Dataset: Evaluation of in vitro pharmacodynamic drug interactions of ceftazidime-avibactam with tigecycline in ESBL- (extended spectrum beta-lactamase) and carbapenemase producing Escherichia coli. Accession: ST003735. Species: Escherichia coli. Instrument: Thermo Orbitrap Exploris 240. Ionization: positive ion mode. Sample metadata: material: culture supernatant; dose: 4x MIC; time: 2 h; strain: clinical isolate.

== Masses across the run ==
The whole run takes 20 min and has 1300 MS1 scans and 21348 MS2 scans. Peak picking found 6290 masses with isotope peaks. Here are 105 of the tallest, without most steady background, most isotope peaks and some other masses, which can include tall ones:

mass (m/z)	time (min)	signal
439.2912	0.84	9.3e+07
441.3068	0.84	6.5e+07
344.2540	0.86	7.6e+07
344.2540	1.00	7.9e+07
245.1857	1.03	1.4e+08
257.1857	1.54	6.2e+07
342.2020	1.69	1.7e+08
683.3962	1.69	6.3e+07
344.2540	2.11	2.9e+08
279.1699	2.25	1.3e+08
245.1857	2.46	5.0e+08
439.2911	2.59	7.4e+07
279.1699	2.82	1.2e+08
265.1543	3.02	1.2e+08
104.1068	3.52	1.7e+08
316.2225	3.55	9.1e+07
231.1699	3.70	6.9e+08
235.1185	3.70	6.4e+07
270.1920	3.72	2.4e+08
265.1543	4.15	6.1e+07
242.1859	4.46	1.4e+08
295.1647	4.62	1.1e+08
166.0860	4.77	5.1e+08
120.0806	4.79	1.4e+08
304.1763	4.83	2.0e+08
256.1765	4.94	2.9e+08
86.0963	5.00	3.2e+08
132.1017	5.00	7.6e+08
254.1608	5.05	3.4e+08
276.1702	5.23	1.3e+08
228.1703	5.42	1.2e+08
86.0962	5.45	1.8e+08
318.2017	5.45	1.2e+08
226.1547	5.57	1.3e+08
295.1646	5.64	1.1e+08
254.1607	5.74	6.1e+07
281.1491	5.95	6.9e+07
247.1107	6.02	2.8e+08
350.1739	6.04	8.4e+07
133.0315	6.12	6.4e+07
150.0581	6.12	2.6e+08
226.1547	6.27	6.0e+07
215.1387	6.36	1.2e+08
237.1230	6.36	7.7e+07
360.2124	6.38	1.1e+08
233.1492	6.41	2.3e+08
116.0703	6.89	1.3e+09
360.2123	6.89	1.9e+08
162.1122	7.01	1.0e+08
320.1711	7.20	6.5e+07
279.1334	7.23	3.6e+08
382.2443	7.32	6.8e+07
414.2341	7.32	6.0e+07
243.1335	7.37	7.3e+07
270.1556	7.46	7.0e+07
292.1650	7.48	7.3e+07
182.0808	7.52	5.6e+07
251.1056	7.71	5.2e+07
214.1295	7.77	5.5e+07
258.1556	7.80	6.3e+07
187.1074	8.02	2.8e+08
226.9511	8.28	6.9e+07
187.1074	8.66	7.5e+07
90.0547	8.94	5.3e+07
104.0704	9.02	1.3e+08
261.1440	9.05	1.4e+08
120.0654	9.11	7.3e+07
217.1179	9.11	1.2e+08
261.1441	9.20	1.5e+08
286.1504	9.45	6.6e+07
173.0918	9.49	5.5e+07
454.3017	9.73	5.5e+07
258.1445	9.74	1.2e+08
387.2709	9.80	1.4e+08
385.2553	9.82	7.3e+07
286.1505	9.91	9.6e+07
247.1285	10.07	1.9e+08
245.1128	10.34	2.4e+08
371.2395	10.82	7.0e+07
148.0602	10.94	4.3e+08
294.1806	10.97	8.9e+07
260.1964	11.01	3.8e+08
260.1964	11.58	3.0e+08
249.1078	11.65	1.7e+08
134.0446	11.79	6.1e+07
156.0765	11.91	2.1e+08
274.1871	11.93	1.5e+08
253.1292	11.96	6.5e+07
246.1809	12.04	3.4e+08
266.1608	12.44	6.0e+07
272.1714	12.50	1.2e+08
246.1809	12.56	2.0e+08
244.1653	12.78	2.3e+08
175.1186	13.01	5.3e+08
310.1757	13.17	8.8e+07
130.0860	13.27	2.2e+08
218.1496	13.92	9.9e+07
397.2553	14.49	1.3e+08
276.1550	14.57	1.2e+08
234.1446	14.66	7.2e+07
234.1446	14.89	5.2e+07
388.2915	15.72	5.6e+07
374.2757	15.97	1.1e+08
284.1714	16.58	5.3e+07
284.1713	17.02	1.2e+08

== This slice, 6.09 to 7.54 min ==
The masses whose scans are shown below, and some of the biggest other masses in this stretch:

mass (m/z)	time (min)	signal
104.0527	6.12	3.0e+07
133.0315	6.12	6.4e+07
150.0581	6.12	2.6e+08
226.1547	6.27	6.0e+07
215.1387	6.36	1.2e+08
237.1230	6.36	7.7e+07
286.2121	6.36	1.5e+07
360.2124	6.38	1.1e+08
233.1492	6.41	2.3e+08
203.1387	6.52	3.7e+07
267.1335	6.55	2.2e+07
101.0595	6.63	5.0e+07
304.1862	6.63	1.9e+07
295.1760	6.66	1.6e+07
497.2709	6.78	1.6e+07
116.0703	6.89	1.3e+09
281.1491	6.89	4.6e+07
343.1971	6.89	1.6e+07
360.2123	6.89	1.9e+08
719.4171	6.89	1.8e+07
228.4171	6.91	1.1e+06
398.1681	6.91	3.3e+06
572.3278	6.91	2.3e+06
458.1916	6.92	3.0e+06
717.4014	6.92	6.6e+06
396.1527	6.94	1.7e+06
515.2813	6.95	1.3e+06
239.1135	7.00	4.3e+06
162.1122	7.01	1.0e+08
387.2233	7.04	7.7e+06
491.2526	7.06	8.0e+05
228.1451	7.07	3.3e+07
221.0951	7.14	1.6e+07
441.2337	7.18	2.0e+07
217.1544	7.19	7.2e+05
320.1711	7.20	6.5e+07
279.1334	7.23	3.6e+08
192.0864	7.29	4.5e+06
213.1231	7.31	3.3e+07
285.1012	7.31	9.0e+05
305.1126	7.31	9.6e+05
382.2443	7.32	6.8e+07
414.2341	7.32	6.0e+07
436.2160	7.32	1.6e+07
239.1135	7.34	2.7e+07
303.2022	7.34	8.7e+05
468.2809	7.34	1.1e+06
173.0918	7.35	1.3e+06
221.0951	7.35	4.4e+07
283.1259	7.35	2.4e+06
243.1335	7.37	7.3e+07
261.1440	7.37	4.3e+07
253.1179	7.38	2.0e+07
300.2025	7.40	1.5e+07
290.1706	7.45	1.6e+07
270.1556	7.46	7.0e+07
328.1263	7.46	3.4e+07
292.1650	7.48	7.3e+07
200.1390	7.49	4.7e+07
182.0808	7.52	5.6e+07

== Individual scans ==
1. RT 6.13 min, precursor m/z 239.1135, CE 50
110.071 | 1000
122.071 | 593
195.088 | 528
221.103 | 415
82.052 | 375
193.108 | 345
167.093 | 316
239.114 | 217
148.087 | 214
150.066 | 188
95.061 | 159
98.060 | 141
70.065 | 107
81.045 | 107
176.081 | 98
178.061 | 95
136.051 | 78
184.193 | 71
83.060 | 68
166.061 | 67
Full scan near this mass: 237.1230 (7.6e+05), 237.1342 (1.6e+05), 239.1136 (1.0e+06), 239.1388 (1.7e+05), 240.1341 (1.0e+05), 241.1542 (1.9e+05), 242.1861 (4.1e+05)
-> Composition C10H15N4O3+; not identified further. Possibly formed in the source.
Fragment ions:
70.065 C4H8N+
81.045 C4H5N2+
83.060 C4H7N2+
95.061 C5H7N2+
98.060 C5H8NO+
110.071 C5H8N3+
122.071 C6H8N3+
148.087 C8H10N3+ (C2H5NO3 lost)
150.066 C7H8N3O+ (C3H7NO2 lost)
166.061 C7H8N3O2+ (C3H7NO lost)
167.093 C7H11N4O+ (C3H4O2 lost)
176.081 C9H10N3O+ (CH5NO2 lost)
178.061 C8H8N3O2+ (C2H7NO lost)
193.108 C9H13N4O+ (CH2O2 lost)
195.088 C8H11N4O2+ (C2H4O lost)
221.103 C10H13N4O2+ (H2O lost)
239.114 precursor

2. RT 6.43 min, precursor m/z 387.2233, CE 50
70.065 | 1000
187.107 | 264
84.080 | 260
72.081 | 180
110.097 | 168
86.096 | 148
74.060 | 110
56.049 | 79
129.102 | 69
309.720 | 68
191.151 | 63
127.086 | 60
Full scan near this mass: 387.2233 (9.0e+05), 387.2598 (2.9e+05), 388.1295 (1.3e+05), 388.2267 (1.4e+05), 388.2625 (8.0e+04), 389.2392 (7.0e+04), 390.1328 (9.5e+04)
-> C17H31N4O6+; most likely C17H30N4O6 as [M+H]+. No structure assigned.
Fragment ions:
56.049 C3H6N+
70.065 C4H8N+
72.081 C4H10N+
74.060 C3H8NO+
84.080 C5H10N+
86.096 C5H12N+
110.097 C7H12N+
127.086 C6H11N2O+
129.102 C6H13N2O+
187.107 C8H15N2O3+
Possible structures for C17H30N4O6 [M+H]+ (probability):
17% CC(NC(=O)C1CCCN1C(=O)C(NC(=O)C(N)C(C)O)C(C)C)C(=O)O (in silico)
83% none of these

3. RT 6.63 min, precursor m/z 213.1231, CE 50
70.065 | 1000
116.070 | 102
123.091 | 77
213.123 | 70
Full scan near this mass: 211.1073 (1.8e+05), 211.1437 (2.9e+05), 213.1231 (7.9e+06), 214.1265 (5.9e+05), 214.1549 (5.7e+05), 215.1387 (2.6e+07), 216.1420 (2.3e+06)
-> Tentatively Pro-Pro, O=C(O)C1CCCN1C(=O)C1CCCN1 or a related isomer (C10H16N2O3, [M+H]+). Likely class: Carboxylic acids and derivatives.
Fragment ions:
70.065 C4H8N+
116.070 C5H10NO2+ (C5H7NO lost)
123.091 C7H11N2+ (C3H6O3 lost)
213.123 precursor

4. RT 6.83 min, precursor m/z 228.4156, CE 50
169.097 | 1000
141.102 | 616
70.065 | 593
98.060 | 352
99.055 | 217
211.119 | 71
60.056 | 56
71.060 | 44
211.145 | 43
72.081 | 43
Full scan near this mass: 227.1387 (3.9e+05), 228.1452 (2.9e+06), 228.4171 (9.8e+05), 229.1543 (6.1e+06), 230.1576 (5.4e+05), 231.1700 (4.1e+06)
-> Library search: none. Formula: undetermined. The spectrum may be mixed.

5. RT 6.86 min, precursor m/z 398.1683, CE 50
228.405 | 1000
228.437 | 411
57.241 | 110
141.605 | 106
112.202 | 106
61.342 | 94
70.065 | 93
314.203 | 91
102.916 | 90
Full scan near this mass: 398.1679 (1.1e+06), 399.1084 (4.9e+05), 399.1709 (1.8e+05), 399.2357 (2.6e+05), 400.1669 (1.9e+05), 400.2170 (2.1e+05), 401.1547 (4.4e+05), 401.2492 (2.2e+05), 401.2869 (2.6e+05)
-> Composition C16H29KN3O6+; not identified further. This ion alone may not settle the call. Some main peaks are unassigned, so the spectrum may be mixed.

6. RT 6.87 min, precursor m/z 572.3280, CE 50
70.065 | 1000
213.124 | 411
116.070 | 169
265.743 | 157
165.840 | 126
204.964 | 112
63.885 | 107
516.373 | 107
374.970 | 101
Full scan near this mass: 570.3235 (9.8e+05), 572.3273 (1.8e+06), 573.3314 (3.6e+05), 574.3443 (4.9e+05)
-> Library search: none. Formula: undetermined. Fragments with one fitting formula: 116.070 C5H10NO2+, 70.065 C4H8N+. Possible markers: 70.065 (proline immonium).

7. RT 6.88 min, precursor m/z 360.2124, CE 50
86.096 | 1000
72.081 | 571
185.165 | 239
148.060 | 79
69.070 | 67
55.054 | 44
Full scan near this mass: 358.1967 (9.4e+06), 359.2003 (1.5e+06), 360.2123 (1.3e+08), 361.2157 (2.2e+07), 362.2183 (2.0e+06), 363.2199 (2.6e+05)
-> Tentatively Ile-Val-Glu, CCC(C)C(N)C(=O)NC(C(=O)NC(CCC(=O)O)C(=O)O)C(C)C or a related isomer (C16H29N3O6, [M+H]+). Likely class: Polypeptides.
Fragment ions:
55.054 C4H7+
69.070 C5H9+
72.081 C4H10N+
86.096 C5H12N+
148.060 C5H10NO4+
185.165 C10H21N2O+
Possible structures for C16H29N3O6 [M+H]+ (probability):
42% Ile-Val-Glu, CCC(C)C(N)C(=O)NC(C(=O)NC(CCC(=O)O)C(=O)O)C(C)C
6% Leu-Val-Glu, CC(C)CC(N)C(=O)NC(C(=O)NC(CCC(=O)O)C(=O)O)C(C)C
4% Val-Ile-Glu, CCC(C)C(NC(=O)C(N)C(C)C)C(=O)NC(CCC(=O)O)C(=O)O
48% none of these

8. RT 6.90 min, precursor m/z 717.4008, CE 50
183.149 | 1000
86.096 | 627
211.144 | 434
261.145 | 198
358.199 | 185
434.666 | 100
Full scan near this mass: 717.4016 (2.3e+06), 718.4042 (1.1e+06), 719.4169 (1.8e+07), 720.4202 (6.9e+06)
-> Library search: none. Candidate ion formulas, none certain: C31H61N2O16+, score 0.19. Fragments with one fitting formula: 86.096 C5H12N+. Possible markers: 86.096 (leucine or isoleucine immonium).

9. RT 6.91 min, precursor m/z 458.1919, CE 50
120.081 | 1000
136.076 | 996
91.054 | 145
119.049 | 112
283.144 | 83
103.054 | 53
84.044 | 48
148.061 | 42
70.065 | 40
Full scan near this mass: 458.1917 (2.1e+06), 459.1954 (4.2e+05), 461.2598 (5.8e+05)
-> [M+H]+ of C23H27N3O7; probably Phe-Tyr-Glu, NC(Cc1ccccc1)C(=O)NC(Cc1ccc(O)cc1)C(=O)NC(CCC(=O)O)C(=O)O or a near isomer.
Fragment ions:
70.065 C4H8N+
84.044 C4H6NO+
91.054 C7H7+
103.054 C8H7+
119.049 C8H7O+
120.081 C8H10N+
136.076 C8H10NO+
148.061 C5H10NO4+
283.144 C17H19N2O2+

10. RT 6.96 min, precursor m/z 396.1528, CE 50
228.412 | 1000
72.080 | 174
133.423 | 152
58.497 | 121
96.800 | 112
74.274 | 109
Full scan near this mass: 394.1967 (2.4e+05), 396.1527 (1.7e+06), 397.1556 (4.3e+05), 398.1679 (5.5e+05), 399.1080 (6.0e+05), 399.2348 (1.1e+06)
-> Composition C16H27KN3O6+; not identified further. This ion alone may not settle the call. Some main peaks are unassigned, so the spectrum may be mixed.

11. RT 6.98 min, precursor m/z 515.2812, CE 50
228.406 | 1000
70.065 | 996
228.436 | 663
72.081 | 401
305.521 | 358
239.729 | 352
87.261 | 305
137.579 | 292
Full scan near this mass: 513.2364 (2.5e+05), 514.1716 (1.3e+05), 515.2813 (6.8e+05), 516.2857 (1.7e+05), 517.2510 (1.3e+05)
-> Tentative composition C22H39N6O8+. This ion alone may not settle the call. Some main peaks are unassigned, so the spectrum may be mixed.

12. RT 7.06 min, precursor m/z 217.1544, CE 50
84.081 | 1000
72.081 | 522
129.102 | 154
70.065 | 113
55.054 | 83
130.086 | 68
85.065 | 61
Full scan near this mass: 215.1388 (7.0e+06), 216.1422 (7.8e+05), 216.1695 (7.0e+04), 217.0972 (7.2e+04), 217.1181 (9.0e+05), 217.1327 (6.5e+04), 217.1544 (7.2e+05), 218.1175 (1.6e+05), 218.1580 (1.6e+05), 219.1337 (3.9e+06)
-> C10H21N2O3+; most likely C10H20N2O3 as [M+H]+. No structure assigned. The spectrum may be mixed.
Fragment ions:
55.054 C4H7+
70.065 C4H8N+
72.081 C4H10N+
84.081 C5H10N+
85.065 C5H9O+
129.102 C6H13N2O+ (C4H8O2 lost)
130.086 C6H12NO2+ (C4H9NO lost)
Possible structures for C10H20N2O3 [M+H]+ (probability):
12% Valylvaline, CC(C)C(N)C(=O)NC(C(=O)O)C(C)C
88% none of these

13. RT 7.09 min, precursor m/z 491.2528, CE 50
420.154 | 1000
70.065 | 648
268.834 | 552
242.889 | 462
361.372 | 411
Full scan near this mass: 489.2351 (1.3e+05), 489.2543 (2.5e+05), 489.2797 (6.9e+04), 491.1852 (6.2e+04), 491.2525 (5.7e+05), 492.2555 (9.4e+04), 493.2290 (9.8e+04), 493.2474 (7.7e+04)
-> Tentative composition C21H37N4O9+. What was isolated is the M+2 isotope of that ion.

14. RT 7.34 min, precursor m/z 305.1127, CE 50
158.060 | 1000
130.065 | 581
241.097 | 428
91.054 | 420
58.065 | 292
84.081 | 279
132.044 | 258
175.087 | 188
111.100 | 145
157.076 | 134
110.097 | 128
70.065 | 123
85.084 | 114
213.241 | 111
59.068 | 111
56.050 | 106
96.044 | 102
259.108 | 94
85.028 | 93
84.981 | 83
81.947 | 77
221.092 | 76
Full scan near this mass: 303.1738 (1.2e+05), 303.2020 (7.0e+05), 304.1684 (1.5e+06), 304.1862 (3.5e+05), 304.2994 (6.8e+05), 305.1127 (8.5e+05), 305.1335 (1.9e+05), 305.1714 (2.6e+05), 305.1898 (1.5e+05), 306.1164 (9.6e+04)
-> C15H17N2O5+; most likely C15H16N2O5 as [M+H]+. No structure assigned.
Fragment ions:
56.050 C3H6N+
58.065 C3H8N+
70.065 C4H8N+
84.081 C5H10N+
85.028 C4H5O2+
91.054 C7H7+
96.044 C5H6NO+
110.097 C7H12N+
130.065 C9H8N+
132.044 C8H6NO+
157.076 C10H9N2+
158.060 C10H8NO+
175.087 C10H11N2O+
221.092 C11H13N2O3+ (C4H4O2 lost)
241.097 C14H13N2O2+ (CH2O2 + H2O lost)
259.108 C14H15N2O3+ (CH2O2 lost)

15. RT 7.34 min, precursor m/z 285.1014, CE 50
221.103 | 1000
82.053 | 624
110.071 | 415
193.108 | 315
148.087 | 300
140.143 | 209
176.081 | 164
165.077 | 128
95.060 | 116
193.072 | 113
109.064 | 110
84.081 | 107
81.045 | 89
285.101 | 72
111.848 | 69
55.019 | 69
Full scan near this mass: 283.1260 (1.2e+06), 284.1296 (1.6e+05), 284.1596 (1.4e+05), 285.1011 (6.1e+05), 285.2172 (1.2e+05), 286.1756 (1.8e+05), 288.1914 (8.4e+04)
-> C11H17N4O3S+; most likely C11H16N4O3S as [M+H]+. No structure assigned. Likely class: Carboxylic acids and derivatives.
Fragment ions:
55.019 C3H3O+
81.045 C4H5N2+
84.081 C5H10N+
95.060 C5H7N2+
109.064 C5H7N3+•
110.071 C5H8N3+
148.087 C8H10N3+
165.077 C7H9N4O+
176.081 C9H10N3O+
193.072 C8H9N4O2+ (C3H8OS lost)
193.108 C9H13N4O+ (C2H4O2S lost)
221.103 C10H13N4O2+ (CH4OS lost)
285.101 precursor
Possible structures for C11H16N4O3S [M+H]+ (probability):
14% C[S+]([O-])CCC1NC(=O)C(Cc2cnc[nH]2)NC1=O (in silico)
86% none of these

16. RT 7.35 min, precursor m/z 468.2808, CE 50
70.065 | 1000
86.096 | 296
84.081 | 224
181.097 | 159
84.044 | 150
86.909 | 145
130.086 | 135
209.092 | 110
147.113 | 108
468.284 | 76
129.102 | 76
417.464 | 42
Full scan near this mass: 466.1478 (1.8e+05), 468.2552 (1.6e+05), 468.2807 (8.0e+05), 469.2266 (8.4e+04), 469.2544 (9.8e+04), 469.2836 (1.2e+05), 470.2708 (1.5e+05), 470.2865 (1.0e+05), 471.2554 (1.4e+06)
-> C22H38N5O6+; most likely C22H37N5O6 as [M+H]+. No structure assigned.
Fragment ions:
70.065 C4H8N+
84.044 C4H6NO+
84.081 C5H10N+
86.096 C5H12N+
129.102 C6H13N2O+
130.086 C6H12NO2+
147.113 C6H15N2O2+
181.097 C9H13N2O2+
209.092 C10H13N2O3+
468.284 precursor
Possible structures for C22H37N5O6 [M+H]+ (probability):
8% CCC(C)C(NC(=O)C1CCCN1C(=O)C1CCC(=O)N1)C(=O)NC(CCCCN)C(=O)O (in silico)
7% CC(C)CC(NC(=O)C1CCCN1C(=O)C1CCC(=O)N1)C(=O)NC(CCCCN)C(=O)O (in silico)
85% none of these

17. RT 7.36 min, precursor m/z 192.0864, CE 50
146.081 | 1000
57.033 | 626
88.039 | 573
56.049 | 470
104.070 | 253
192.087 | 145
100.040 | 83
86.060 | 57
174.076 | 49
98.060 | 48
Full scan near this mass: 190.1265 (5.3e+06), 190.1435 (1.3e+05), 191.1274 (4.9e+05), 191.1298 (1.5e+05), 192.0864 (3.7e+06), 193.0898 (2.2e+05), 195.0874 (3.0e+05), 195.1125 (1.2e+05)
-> C7H14NO5+; most likely C7H13NO5 as [M+H]+. No structure assigned.
Fragment ions:
56.049 C3H6N+
57.033 C3H5O+
86.060 C4H8NO+
88.039 C3H6NO2+
98.060 C5H8NO+ (C2H6O4 lost)
100.040 C4H6NO2+ (C3H8O3 lost)
104.070 C4H10NO2+ (C3H4O3 lost)
146.081 C6H12NO3+ (CH2O2 lost)
174.076 C7H12NO4+ (H2O lost)
192.087 precursor
Possible structures for C7H13NO5 [M+H]+ (probability):
34% CC1(C(=O)O)NC(CO)(CO)CO1
66% none of these

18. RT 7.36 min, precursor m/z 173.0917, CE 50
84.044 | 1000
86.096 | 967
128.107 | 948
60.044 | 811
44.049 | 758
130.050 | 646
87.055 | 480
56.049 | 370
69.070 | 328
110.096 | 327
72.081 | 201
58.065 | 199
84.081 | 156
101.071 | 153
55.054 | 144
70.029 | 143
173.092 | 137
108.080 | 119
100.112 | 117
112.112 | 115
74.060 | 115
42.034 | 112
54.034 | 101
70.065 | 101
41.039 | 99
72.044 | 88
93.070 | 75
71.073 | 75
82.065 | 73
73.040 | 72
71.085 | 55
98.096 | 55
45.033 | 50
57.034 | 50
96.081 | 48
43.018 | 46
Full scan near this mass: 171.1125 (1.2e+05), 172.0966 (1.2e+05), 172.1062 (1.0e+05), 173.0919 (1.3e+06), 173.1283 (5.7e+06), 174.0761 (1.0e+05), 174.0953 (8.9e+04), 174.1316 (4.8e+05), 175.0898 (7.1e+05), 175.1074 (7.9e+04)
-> Composition C7H13N2O3+; not identified further.
Fragment ions:
41.039 C3H5+
42.034 C2H4N+
43.018 C2H3O+
44.049 C2H6N+
45.033 C2H5O+
54.034 C3H4N+
55.054 C4H7+
56.049 C3H6N+
57.034 C3H5O+
58.065 C3H8N+
60.044 C2H6NO+
69.070 C5H9+
70.029 C3H4NO+
70.065 C4H8N+
71.085 C5H11+
72.044 C3H6NO+
72.081 C4H10N+
73.040 C2H5N2O+
74.060 C3H8NO+ (C4H5NO2 lost)
82.065 C5H8N+ (C2H5NO3 lost)
84.044 C4H6NO+ (C3H7NO2 lost)
84.081 C5H10N+ (C2H3NO3 lost)
86.096 C5H12N+ (C2HNO3 lost)
87.055 C3H7N2O+ (C4H6O2 lost)
96.081 C6H10N+ (CH3NO3 lost)
98.096 C6H12N+ (CHNO3 lost)
101.071 C4H9N2O+ (C3H4O2 lost)
130.050 C5H8NO3+ (C2H5N lost)
173.092 precursor

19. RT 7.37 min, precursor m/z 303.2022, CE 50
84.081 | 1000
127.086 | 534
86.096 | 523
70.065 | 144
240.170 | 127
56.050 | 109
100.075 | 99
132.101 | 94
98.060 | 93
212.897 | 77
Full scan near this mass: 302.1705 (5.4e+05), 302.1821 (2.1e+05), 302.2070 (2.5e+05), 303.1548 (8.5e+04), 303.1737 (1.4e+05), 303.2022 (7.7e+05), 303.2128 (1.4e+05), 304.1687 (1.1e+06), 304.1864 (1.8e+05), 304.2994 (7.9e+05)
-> C13H27N4O4+; most likely C13H26N4O4 as [M+H]+. No structure assigned.
Fragment ions:
56.050 C3H6N+
70.065 C4H8N+
84.081 C5H10N+
86.096 C5H12N+
98.060 C5H8NO+
100.075 C5H10NO+
127.086 C6H11N2O+
132.101 C6H14NO2+
240.170 C12H22N3O2+ (CH5NO2 lost)
Possible structures for C13H26N4O4 [M+H]+ (probability):
8% CC(C)CC(NC(=O)C(N)CCCCNC(N)=O)C(=O)O (in silico)
8% CCC(C)C(NC(=O)C(N)CCCCNC(N)=O)C(=O)O (in silico)
84% none of these

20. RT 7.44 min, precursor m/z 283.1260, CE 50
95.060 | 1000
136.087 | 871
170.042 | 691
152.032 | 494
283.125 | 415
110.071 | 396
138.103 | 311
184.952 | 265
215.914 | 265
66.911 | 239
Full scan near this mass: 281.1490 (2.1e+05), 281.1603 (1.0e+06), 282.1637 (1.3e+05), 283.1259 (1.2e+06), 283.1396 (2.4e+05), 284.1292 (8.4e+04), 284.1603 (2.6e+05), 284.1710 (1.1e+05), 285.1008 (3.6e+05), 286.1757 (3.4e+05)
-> Composition C11H20N2NaO5+; not identified further. A better scan would help confirm this.

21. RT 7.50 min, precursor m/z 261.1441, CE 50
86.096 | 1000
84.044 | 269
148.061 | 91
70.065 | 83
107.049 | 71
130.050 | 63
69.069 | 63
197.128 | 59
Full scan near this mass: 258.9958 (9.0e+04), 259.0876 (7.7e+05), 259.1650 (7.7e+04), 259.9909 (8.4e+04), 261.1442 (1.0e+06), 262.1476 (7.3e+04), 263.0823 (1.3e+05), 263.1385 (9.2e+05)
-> Tentative: Leu-Glu (C11H20N2O5, [M+H]+), CC(C)CC(N)C(=O)NC(CCC(=O)O)C(=O)O, or a close isomer. The isomer Isoleucylglutamate (CCC(C)C(N)C(=O)NC(CCC(=O)O)C(=O)O) fits about as well.
Fragment ions:
69.069 C5H9+
70.065 C4H8N+
84.044 C4H6NO+
86.096 C5H12N+
107.049 C7H7O+
130.050 C5H8NO3+
148.061 C5H10NO4+

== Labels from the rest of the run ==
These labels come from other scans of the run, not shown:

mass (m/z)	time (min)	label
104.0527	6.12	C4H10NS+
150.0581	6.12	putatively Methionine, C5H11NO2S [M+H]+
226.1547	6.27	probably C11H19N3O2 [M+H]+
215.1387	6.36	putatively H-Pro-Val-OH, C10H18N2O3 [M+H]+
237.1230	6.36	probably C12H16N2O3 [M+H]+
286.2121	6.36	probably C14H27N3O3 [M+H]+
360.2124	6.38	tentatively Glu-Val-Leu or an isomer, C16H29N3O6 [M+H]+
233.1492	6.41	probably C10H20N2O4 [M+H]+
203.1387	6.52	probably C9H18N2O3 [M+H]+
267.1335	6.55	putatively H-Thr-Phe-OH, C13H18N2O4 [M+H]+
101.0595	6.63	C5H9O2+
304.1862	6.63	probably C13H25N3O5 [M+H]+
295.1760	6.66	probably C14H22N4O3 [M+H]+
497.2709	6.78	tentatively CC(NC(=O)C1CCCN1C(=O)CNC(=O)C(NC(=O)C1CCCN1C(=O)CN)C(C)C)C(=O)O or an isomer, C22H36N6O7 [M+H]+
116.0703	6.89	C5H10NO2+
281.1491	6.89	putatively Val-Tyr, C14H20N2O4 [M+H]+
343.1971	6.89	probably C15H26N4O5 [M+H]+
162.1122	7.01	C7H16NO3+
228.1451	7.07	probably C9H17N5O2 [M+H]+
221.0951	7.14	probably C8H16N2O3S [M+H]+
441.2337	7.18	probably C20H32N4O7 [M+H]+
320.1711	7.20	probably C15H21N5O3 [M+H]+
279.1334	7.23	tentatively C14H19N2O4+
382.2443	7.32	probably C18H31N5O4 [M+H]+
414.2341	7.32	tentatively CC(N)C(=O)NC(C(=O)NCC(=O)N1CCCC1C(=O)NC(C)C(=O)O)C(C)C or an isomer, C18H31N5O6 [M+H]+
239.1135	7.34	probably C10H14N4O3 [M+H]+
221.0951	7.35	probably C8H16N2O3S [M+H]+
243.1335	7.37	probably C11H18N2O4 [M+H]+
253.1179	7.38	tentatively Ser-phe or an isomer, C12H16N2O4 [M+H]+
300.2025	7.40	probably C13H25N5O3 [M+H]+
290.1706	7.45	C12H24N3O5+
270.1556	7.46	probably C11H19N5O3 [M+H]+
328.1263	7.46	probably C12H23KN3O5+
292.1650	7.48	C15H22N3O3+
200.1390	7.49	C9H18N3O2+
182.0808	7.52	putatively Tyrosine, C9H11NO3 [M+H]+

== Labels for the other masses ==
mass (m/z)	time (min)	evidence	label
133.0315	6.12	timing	probably [M+H-NH3]+ of the molecule that gives 150.0581 (putatively Methionine)
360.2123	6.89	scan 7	tentatively Ile-Val-Glu or an isomer, C16H29N3O6 [M+H]+
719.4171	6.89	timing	probably [2M+H]+ of the molecule that gives 360.2123 (tentatively Ile-Val-Glu or an isomer)
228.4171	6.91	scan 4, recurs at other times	unknown (perhaps background, or a peak's tail)
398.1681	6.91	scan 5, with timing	probably [M+K]+ of the molecule that gives 360.2123 (tentatively Ile-Val-Glu or an isomer)
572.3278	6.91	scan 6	unknown
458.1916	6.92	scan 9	likely Phe-Tyr-Glu or an isomer, C23H27N3O7 [M+H]+
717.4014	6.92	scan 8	unknown
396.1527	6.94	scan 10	probably C16H27KN3O6+ (the spectrum may be mixed)
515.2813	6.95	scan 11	tentatively C22H39N6O8+ (the spectrum may be mixed)
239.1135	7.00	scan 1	C10H15N4O3+
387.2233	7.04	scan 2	probably C17H30N4O6 [M+H]+
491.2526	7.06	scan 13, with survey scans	probably an isotope peak of 489.2546
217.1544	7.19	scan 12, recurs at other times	probably C10H20N2O3 [M+H]+ (the spectrum may be mixed) (perhaps background, or a peak's tail)
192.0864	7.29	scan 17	probably C7H13NO5 [M+H]+
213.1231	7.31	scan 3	tentatively Pro-Pro or an isomer, C10H16N2O3 [M+H]+
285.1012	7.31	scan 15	probably C11H16N4O3S [M+H]+
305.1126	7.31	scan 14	probably C15H16N2O5 [M+H]+
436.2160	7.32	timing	probably [M+Na]+ of the molecule that gives 414.2341 (C18H31N5O6)
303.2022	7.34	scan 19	probably C13H26N4O4 [M+H]+
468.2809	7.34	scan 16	probably C22H37N5O6 [M+H]+
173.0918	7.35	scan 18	C7H13N2O3+
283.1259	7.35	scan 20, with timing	probably [M+Na]+ of the molecule that gives 261.1440 (tentatively Leu-Glu or an isomer)
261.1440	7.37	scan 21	tentatively Leu-Glu or an isomer, C11H20N2O5 [M+H]+

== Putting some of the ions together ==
- At 6.12 min, 2 masses probably come from one molecule, putatively Methionine (C5H11NO2S): 150.0581 [M+H]+ and 133.0315 [M+H-NH3]+.
- At 6.89 min, 3 masses probably come from one molecule, tentatively Ile-Val-Glu or an isomer (C16H29N3O6): 360.2123 [M+H]+, 398.1681 [M+K]+ and 719.4171 [2M+H]+.
- At 7.32 min, 2 masses probably come from one molecule, tentatively CC(N)C(=O)NC(C(=O)NCC(=O)N1CCCC1C(=O)NC(C)C(=O)O)C(C)C or an isomer (C18H31N5O6): 414.2341 [M+H]+ and 436.2160 [M+Na]+.
- At 7.37 min, 2 masses probably come from one molecule, tentatively Leu-Glu or an isomer (C11H20N2O5): 261.1440 [M+H]+ and 283.1259 [M+Na]+.